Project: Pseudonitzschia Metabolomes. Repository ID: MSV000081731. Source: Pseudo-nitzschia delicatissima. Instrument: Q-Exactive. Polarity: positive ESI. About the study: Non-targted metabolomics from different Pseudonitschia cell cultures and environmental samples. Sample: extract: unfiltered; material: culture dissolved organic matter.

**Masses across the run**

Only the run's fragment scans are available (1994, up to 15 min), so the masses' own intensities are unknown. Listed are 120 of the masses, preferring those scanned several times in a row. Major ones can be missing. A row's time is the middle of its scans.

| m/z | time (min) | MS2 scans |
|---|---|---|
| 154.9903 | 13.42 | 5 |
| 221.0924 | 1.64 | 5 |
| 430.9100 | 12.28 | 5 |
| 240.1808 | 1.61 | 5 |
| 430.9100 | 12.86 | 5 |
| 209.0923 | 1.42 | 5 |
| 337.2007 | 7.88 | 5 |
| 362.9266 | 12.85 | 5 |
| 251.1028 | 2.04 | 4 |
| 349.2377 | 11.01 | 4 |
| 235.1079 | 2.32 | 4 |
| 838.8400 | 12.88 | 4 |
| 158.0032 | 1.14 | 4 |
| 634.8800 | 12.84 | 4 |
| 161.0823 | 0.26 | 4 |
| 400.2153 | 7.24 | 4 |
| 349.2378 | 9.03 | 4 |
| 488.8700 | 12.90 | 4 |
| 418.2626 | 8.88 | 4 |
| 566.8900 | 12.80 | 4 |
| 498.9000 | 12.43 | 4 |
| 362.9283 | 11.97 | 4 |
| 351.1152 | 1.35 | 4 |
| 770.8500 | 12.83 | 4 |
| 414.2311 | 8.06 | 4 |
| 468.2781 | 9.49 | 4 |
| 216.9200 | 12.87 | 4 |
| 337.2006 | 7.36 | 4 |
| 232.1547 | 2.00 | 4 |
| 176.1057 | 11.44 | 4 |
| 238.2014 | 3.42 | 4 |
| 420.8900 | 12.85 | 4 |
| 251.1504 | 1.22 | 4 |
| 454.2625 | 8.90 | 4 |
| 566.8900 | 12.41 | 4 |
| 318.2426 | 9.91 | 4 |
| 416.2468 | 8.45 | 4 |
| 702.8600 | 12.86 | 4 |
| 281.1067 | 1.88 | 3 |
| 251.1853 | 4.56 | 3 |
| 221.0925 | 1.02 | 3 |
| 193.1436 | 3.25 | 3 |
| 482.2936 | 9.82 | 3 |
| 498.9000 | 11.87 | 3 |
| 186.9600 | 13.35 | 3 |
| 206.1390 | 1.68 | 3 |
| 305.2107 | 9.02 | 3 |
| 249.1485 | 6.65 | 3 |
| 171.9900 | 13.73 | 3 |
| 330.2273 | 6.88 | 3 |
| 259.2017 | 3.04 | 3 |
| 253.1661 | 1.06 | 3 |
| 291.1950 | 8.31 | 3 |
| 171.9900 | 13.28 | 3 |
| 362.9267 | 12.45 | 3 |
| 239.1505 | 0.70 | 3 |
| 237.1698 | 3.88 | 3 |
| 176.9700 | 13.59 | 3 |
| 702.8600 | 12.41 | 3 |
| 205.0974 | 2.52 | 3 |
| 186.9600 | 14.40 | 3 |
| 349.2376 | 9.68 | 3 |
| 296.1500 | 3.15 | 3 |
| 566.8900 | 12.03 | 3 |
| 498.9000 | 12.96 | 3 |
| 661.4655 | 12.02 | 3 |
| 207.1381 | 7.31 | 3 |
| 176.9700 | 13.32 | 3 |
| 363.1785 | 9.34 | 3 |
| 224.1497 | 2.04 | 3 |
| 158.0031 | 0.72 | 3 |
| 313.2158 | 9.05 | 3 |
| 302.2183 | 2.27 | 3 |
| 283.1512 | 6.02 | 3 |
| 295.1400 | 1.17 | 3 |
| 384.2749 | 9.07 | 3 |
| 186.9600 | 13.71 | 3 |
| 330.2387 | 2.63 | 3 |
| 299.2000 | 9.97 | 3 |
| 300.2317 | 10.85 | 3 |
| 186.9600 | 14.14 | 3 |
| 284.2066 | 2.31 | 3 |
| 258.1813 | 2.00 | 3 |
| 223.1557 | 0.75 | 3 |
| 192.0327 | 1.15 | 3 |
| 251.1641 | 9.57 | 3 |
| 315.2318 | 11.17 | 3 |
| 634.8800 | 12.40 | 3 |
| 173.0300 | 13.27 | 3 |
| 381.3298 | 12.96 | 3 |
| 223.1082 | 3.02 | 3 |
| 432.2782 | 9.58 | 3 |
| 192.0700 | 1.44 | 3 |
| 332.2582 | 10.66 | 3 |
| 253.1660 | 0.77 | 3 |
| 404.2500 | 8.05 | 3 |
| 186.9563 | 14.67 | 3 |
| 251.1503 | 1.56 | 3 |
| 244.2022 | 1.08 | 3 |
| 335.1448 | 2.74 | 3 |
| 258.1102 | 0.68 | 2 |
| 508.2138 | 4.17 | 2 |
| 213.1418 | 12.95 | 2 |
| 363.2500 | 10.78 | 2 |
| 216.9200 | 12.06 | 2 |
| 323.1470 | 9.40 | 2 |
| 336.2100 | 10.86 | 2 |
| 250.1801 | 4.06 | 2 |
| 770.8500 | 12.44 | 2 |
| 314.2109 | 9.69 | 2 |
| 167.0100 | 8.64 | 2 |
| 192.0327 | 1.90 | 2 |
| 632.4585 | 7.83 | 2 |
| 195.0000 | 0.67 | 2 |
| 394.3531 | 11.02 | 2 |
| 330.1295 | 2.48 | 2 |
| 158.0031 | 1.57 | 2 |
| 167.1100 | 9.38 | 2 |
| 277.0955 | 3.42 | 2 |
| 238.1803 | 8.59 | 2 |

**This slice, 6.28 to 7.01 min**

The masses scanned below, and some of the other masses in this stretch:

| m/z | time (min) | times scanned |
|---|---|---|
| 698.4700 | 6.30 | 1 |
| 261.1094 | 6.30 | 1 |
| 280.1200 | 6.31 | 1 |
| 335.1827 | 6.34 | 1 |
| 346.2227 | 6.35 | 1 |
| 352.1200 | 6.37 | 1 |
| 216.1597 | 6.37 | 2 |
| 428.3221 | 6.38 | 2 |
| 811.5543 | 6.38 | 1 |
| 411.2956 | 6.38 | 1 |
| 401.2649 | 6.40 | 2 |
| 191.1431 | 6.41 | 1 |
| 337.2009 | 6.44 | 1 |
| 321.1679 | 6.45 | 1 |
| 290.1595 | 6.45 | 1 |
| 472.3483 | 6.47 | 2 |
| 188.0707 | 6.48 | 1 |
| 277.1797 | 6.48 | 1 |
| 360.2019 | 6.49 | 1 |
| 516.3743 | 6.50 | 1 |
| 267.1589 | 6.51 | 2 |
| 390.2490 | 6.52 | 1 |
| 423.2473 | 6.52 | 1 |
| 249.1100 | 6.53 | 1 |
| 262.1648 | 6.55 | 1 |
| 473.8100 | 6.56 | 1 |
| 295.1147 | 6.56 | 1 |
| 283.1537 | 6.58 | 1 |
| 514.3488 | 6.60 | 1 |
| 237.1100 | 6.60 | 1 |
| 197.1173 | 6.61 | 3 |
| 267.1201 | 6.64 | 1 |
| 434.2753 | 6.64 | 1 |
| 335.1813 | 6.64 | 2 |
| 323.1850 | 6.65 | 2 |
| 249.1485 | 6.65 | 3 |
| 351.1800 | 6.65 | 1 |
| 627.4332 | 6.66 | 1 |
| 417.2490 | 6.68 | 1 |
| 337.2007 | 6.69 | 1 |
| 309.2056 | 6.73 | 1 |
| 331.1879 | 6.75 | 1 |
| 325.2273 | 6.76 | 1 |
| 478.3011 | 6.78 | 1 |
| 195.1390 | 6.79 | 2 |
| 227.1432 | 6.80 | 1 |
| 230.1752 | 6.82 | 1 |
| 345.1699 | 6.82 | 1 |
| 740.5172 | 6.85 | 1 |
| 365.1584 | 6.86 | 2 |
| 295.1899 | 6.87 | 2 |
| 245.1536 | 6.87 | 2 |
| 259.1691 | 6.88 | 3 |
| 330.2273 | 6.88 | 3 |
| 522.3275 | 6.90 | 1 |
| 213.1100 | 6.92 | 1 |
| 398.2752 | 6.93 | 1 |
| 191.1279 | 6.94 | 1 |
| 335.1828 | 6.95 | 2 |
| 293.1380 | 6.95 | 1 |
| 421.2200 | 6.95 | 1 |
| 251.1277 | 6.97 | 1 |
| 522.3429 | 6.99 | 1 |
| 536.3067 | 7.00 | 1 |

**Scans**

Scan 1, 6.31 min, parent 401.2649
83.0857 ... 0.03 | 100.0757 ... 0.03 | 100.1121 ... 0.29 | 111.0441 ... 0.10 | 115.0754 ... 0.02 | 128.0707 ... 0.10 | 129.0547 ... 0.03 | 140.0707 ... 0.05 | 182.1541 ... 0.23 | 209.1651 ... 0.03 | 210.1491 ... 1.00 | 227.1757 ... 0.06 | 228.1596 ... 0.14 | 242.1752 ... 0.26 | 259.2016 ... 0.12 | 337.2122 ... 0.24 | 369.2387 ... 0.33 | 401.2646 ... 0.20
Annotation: C20H37N2O6+; most likely C20H36N2O6 as [M+H]+. No structure assigned.
Structure candidates for C20H36N2O6 [M+H]+, most likely first: COC(=O)CCCCC(=O)NCCCCCCNC(=O)CCCCC(=O)OC (24%); O=C(O)CCCCCC(=O)NCCCCCCNC(=O)CCCCCC(=O)O (3%); none of these (73%)

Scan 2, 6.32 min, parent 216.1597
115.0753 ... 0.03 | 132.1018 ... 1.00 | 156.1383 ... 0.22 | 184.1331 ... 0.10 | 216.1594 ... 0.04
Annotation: C11H22NO3+; most likely C11H21NO3 as [M+H]+. No structure assigned.

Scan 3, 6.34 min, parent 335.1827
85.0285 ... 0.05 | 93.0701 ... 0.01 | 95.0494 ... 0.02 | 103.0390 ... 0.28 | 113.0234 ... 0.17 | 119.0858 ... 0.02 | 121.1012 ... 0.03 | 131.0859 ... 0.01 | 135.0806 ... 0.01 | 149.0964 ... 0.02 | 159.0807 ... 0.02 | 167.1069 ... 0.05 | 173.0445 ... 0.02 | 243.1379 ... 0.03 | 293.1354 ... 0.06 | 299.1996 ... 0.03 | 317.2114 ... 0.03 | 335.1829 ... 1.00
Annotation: Best ion formula, uncertain: C17H28NaO5+. A better scan would help confirm this.

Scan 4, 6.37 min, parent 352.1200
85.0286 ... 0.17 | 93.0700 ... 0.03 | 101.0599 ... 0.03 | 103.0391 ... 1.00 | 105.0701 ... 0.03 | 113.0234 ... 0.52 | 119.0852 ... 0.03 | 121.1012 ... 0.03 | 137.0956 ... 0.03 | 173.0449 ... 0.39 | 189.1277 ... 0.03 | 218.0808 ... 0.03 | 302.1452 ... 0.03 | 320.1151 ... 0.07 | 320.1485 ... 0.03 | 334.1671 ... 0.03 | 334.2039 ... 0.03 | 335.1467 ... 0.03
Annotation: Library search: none. No confident formula. Fragments with one fitting formula: 113.0234 C5H5O3+, 103.0391 C4H7O3+, 85.0286 C4H5O2+.

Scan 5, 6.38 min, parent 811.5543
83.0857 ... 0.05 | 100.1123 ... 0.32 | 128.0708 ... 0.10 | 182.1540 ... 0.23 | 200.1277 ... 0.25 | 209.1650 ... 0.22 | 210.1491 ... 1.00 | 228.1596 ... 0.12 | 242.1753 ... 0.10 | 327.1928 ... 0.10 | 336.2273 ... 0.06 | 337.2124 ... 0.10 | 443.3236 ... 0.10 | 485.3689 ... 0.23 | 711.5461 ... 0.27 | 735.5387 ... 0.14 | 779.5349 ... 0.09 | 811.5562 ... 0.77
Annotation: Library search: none. No confident formula. Fragments with one fitting formula: 128.0708 C6H10NO2+, 100.1123 C6H14N+, 83.0857 C6H11+.

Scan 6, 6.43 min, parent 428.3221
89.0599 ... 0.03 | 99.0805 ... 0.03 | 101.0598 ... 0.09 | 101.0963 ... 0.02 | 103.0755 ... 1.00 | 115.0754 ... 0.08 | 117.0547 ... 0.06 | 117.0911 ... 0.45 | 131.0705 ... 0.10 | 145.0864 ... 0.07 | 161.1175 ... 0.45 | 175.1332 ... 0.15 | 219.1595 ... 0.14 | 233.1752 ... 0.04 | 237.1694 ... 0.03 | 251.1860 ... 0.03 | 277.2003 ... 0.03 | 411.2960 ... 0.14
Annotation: C20H46NO8+; most likely C20H42O8 as [M+NH4]+. No structure assigned.

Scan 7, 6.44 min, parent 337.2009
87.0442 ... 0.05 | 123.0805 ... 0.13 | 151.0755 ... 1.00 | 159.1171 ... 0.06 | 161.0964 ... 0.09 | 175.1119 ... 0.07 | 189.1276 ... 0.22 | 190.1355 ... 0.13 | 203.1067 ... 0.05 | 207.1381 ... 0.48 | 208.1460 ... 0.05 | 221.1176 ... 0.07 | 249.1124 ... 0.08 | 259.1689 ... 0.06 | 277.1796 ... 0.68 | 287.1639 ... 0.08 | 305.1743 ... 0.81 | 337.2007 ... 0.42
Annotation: Best ion formula, uncertain: C19H29O5+.

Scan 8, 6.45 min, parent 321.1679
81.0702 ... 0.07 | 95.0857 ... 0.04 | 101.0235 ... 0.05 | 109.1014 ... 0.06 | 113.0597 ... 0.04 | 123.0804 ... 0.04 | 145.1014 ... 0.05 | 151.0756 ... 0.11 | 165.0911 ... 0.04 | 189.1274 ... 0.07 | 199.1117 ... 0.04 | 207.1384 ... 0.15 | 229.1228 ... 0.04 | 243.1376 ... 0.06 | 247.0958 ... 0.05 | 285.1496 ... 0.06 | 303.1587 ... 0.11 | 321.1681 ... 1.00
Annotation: Best ion formula, uncertain: C16H26NaO5+. This ion alone may not settle the call.

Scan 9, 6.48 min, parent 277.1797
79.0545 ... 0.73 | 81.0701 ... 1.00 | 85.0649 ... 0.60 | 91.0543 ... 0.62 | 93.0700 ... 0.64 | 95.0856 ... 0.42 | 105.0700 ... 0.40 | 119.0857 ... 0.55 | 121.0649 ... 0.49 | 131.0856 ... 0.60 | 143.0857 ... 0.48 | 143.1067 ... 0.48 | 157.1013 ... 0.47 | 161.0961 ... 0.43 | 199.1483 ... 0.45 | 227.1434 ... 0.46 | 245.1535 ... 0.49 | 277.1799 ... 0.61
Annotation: The ion is C17H25O3+.

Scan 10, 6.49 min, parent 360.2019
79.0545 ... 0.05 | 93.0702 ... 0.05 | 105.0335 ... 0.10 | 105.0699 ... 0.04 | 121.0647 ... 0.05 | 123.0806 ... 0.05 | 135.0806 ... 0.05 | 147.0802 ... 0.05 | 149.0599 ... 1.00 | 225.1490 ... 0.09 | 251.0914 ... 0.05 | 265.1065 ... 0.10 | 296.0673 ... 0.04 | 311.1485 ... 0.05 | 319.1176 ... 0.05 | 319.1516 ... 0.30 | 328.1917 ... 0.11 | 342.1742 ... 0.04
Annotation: C17H30NO7+; most likely C17H26O7 as [M+NH4]+. No structure assigned. A better scan would help confirm this.
Structure candidates for C17H26O7 [M+NH4]+, most likely first: O=C(COCCOCCOCCOCCO)OCc1ccccc1 (9%); O=C(O)COCCOCCOCCOCCOCc1ccccc1 (7%); none of these (84%)

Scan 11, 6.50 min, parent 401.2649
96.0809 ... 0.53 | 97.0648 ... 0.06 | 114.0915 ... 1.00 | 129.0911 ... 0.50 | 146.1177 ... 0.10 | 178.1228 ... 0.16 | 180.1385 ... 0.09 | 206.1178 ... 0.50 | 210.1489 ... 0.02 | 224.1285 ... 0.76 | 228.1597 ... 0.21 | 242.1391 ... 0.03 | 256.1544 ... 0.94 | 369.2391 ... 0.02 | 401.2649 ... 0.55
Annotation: Tentatively COC(=O)CCCCCNC(=O)CCCCC(=O)NCCCCCC(=O)OC (C20H36N2O6, [M+H]+). Likely class: Fatty Acyls.
Structure candidates for C20H36N2O6 [M+H]+, most likely first: COC(=O)CCCCCNC(=O)CCCCC(=O)NCCCCCC(=O)OC (63%); none of these (37%)

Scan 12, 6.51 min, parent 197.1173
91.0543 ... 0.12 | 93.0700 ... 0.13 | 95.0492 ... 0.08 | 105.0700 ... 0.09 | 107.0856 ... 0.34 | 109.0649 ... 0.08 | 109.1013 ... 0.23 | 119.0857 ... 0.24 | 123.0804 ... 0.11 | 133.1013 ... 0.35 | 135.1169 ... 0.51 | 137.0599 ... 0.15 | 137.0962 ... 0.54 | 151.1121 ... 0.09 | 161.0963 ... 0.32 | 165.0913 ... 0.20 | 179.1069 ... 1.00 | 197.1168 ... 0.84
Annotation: [M+H]+, C11H16O3, CC1(C)CC(O)CC2(C)OC(=O)C=C12, Loliolide [level 2]

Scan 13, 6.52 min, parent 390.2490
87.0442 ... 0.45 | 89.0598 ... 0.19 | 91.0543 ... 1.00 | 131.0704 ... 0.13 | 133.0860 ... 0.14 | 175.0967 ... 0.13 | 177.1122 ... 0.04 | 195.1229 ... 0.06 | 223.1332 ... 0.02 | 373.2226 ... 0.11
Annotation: [M+NH4]+ of C19H32O7, probably OCCOCCOCCOCCOCCOCCOCc1ccccc1.
Structure candidates for C19H32O7 [M+NH4]+, most likely first: OCCOCCOCCOCCOCCOCCOCc1ccccc1 (74%); none of these (26%)

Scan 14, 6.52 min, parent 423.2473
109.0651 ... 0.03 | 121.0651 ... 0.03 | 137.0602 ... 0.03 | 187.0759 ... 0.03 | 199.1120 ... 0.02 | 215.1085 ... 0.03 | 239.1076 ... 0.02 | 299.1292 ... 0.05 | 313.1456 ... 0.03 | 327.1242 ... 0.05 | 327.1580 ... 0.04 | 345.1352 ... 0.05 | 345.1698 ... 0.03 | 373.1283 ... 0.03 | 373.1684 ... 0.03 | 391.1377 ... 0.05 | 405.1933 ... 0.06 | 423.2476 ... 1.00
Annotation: The ion is C20H36N2NaO6+. This ion alone may not settle the call.

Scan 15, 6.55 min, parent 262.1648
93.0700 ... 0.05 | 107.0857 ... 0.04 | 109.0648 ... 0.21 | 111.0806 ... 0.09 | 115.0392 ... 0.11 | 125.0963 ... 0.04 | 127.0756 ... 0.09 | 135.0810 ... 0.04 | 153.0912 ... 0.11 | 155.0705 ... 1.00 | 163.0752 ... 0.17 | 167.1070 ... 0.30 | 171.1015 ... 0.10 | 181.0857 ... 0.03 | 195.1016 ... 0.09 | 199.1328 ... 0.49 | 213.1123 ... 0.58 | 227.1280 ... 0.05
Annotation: C12H24NO5+; most likely C12H20O5 as [M+NH4]+. No structure assigned.

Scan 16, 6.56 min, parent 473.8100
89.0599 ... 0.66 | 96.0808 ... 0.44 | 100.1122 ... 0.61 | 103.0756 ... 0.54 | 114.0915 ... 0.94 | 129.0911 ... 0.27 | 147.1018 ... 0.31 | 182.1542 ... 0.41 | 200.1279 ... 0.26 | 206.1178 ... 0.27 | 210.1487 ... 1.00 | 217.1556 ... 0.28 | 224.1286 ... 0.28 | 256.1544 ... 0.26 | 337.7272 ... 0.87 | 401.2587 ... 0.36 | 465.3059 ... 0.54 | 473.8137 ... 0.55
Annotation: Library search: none. No confident formula. Fragments with one fitting formula: 114.0915 C6H12NO+, 103.0756 C5H11O2+, 100.1122 C6H14N+, 96.0808 C6H10N+, 89.0599 C4H9O2+. Possible markers: 89.0599 (polyethylene glycol unit).

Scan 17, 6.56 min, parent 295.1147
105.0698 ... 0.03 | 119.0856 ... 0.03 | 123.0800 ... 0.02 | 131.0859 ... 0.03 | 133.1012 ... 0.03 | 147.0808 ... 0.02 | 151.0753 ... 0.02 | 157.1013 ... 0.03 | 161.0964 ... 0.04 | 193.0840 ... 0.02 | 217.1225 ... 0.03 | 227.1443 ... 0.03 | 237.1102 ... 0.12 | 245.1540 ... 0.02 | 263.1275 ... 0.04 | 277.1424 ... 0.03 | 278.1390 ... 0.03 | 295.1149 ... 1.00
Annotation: Best ion formula, uncertain: C13H20NaO6+. This ion alone may not settle the call.

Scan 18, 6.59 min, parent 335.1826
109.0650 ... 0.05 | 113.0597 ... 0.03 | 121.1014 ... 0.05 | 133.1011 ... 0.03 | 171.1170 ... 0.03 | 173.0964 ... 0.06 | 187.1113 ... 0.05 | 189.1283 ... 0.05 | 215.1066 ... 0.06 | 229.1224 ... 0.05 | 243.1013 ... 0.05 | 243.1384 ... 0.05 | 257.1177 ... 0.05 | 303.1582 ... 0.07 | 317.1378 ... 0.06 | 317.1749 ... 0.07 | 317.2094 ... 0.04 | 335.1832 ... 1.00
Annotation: Best ion formula, uncertain: C17H28NaO5+.
Structure candidates for C17H28O5 [M+Na]+, most likely first: Arteether, CCOC1OC2OC3(C)CCC4C(C)CCC(C1C)C24OO3 (25%); none of these (75%)

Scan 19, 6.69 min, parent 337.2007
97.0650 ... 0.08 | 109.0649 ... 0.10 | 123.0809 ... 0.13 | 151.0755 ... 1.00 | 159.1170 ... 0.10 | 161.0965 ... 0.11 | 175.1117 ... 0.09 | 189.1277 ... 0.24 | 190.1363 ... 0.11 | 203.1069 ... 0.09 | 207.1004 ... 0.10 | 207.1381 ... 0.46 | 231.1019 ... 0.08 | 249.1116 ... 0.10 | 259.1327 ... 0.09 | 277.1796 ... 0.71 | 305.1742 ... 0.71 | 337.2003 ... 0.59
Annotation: Best ion formula, uncertain: C19H29O5+.

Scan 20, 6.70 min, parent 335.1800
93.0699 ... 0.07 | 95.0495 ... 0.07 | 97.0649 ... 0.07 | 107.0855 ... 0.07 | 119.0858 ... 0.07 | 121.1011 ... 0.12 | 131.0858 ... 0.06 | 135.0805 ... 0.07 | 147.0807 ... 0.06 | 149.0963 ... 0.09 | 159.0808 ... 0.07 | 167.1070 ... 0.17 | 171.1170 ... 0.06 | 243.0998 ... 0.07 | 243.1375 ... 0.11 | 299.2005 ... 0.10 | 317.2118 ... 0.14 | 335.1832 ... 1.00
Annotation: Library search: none. No confident formula. Fragments with one fitting formula: 149.0963 C10H13O+, 135.0805 C9H11O+, 121.1011 C9H13+, 97.0649 C6H9O+, 95.0495 C6H7O+.

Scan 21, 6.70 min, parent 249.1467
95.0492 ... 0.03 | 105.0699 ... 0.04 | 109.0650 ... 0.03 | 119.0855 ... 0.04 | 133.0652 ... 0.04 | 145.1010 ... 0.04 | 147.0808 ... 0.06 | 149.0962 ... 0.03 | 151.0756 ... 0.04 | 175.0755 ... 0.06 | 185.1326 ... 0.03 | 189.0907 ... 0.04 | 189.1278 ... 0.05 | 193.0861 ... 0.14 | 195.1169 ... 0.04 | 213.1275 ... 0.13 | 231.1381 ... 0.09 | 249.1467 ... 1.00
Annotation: C13H22NaO3+; most likely C13H22O3 as [M+Na]+. No structure assigned. This ion alone may not settle the call.

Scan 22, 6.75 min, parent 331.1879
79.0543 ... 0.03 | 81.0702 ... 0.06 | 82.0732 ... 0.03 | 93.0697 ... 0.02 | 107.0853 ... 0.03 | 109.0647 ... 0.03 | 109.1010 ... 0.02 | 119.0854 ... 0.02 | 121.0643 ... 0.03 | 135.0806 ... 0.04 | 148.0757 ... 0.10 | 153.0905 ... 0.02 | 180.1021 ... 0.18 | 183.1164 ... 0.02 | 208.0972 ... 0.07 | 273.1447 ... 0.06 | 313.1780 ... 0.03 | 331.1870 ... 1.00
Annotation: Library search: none. Tentative formulas, best first: C15H27N2O6+ 0.48. Neutral losses: H2O to 313.1780. Fragments with one fitting formula: 135.0806 C9H11O+, 109.0647 C7H9O+, 107.0853 C8H11+, 81.0702 C6H9+, 79.0543 C6H7+.

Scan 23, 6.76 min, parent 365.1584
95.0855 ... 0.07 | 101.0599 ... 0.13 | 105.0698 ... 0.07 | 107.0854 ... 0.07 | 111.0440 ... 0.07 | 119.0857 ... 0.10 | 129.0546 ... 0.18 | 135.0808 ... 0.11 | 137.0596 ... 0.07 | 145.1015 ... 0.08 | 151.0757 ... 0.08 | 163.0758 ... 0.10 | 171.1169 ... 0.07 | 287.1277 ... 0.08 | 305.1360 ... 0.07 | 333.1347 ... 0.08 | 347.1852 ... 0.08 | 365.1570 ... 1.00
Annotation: Best ion formula, uncertain: C17H26NaO7+. A better scan would help confirm this.

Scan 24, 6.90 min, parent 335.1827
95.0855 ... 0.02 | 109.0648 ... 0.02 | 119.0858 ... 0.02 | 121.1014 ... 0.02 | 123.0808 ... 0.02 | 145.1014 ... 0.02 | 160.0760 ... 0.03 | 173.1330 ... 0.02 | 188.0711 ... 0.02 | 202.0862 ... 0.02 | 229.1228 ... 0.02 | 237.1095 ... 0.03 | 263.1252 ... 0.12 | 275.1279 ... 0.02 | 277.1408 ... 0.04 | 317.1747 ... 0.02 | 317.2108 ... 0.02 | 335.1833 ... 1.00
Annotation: Best ion formula, uncertain: C17H28NaO5+.
Structure candidates for C17H28O5 [M+Na]+, most likely first: Arteether, CCOC1OC2OC3(C)CCC4C(C)CCC(C1C)C24OO3 (25%); none of these (75%)

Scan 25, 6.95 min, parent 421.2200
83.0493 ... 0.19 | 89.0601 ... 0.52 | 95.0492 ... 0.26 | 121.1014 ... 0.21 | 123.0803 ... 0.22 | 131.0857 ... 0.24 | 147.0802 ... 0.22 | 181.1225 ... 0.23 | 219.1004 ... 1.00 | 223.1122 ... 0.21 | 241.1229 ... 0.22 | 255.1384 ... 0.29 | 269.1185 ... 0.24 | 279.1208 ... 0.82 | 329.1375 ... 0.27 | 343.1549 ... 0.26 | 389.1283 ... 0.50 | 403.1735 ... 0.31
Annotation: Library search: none. No confident formula. Fragments with one fitting formula: 131.0857 C10H11+, 121.1014 C9H13+, 95.0492 C6H7O+, 89.0601 C4H9O2+, 83.0493 C5H7O+. Possible markers: 89.0601 (polyethylene glycol unit).

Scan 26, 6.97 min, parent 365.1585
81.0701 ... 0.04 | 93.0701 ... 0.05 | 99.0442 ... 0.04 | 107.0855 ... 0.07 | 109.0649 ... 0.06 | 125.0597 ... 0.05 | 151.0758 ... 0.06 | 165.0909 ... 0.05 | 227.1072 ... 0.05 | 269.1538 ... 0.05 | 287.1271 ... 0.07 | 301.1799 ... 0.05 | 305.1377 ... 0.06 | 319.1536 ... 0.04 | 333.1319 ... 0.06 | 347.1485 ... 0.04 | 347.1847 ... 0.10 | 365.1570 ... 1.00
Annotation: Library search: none. No confident formula. Neutral losses: H2O to 347.1485, CH4O to 333.1319, CH2O2 to 319.1536, C2H4O2 to 305.1377. Fragments with one fitting formula: 151.0758 C9H11O2+, 125.0597 C7H9O2+, 109.0649 C7H9O+, 107.0855 C8H11+, 93.0701 C7H9+.

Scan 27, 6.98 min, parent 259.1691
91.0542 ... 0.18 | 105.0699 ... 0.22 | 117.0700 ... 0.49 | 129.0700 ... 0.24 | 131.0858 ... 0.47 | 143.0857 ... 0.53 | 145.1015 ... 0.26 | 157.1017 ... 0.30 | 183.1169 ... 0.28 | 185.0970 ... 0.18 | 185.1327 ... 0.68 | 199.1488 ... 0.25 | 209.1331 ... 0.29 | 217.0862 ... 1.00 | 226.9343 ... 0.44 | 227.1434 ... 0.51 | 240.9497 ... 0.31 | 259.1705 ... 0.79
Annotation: The ion is C17H23O2+.

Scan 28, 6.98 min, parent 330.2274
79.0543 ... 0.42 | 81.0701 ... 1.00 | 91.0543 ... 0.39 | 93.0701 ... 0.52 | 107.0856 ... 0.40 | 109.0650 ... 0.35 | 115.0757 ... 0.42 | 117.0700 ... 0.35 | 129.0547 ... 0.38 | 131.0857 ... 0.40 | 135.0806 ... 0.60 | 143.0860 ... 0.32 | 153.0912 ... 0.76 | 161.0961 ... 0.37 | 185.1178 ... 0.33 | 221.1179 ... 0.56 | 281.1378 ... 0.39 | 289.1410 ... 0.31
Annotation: C17H32NO5+; most likely C17H28O5 as [M+NH4]+. No structure assigned. A better scan would help confirm this.

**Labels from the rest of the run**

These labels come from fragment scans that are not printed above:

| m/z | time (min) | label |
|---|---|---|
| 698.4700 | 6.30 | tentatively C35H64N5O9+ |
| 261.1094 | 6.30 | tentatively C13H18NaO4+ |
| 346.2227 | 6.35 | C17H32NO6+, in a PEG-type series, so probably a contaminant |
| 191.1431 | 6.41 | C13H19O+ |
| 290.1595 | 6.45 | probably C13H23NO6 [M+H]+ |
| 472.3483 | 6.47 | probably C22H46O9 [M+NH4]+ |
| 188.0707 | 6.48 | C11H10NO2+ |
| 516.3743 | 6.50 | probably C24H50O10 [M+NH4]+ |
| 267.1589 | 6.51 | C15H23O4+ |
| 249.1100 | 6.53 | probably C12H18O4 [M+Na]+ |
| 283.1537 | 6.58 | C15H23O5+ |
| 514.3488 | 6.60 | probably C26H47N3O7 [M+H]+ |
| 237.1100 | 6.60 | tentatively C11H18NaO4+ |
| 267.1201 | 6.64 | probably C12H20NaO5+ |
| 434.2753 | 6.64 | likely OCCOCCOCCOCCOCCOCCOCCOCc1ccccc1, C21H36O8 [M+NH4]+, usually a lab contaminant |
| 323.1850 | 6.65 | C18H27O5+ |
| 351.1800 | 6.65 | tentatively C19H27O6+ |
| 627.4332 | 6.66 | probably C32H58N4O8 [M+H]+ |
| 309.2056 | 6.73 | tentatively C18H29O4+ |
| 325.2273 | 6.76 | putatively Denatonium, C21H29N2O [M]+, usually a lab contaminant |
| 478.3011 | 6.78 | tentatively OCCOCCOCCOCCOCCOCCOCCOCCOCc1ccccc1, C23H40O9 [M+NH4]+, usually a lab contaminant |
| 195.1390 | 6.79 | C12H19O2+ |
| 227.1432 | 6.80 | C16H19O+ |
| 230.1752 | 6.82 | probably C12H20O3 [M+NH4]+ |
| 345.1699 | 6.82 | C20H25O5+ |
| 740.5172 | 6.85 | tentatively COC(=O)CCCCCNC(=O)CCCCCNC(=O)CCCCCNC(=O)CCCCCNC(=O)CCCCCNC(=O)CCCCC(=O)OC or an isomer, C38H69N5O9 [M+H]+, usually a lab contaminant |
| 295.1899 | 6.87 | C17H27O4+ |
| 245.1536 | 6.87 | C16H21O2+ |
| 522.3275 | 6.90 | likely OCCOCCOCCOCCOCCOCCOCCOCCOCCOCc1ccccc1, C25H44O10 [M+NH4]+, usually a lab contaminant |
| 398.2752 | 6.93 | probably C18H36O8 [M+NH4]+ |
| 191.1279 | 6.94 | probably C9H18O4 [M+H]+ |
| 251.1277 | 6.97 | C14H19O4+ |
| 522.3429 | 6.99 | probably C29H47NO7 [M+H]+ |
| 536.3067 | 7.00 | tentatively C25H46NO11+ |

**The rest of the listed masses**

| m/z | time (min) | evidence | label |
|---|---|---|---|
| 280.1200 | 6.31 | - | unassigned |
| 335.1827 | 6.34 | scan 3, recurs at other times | tentatively C17H28NaO5+ (perhaps background, or a peak's tail) |
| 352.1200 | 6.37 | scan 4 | unassigned |
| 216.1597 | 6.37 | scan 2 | probably C11H21NO3 [M+H]+ |
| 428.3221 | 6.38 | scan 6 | probably C20H42O8 [M+NH4]+ |
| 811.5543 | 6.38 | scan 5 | unassigned |
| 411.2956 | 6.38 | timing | probably [M+H]+ of the molecule that gives 428.3221 (C20H42O8) |
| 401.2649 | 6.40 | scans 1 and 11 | tentatively COC(=O)CCCCCNC(=O)CCCCC(=O)NCCCCCC(=O)OC, C20H36N2O6 [M+H]+, usually a lab contaminant |
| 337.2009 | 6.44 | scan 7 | tentatively C19H29O5+ |
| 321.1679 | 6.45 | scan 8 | tentatively C16H26NaO5+ |
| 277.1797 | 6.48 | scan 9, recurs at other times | C17H25O3+ (perhaps background, or a peak's tail) |
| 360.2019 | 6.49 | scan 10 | probably C17H26O7 [M+NH4]+ |
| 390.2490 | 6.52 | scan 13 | likely OCCOCCOCCOCCOCCOCCOCc1ccccc1, C19H32O7 [M+NH4]+, usually a lab contaminant |
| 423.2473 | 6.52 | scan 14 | probably C20H36N2NaO6+ |
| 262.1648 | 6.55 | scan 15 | probably C12H20O5 [M+NH4]+ |
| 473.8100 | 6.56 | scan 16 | unassigned |
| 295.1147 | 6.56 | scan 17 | tentatively C13H20NaO6+ |
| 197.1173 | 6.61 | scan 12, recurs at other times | putatively Loliolide, C11H16O3 [M+H]+ (perhaps background, or a peak's tail) |
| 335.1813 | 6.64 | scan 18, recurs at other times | tentatively C17H28NaO5+ (perhaps background, or a peak's tail) |
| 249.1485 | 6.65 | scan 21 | probably C13H22O3 [M+Na]+ |
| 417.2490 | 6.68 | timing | probably [M+H]+ of the molecule that gives 434.2753 (likely OCCOCCOCCOCCOCCOCCOCCOCc1ccccc1), usually a lab contaminant |
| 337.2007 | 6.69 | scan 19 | tentatively C19H29O5+ |
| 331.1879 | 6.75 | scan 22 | unassigned |
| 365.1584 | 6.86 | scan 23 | tentatively C17H26NaO7+ |
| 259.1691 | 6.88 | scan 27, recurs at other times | C17H23O2+ (perhaps background, or a peak's tail) |
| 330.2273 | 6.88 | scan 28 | probably C17H28O5 [M+NH4]+ |
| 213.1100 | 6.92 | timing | probably [M+Na]+ of the molecule that gives 191.1279 (C9H18O4) |
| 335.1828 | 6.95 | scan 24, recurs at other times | tentatively C17H28NaO5+ (perhaps background, or a peak's tail) |
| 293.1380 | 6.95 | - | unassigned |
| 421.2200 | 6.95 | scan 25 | unassigned |

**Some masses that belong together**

- At 6.38 min, 2 masses probably come from one molecule, C20H42O8: 428.3221 [M+NH4]+ and 411.2956 [M+H]+.
- At 6.64 min, 2 masses probably come from one molecule, likely OCCOCCOCCOCCOCCOCCOCCOCc1ccccc1 (C21H36O8), usually a lab contaminant: 434.2753 [M+NH4]+ and 417.2490 [M+H]+.
- At 6.94 min, 2 masses probably come from one molecule, C9H18O4: 191.1279 [M+H]+ and 213.1100 [M+Na]+.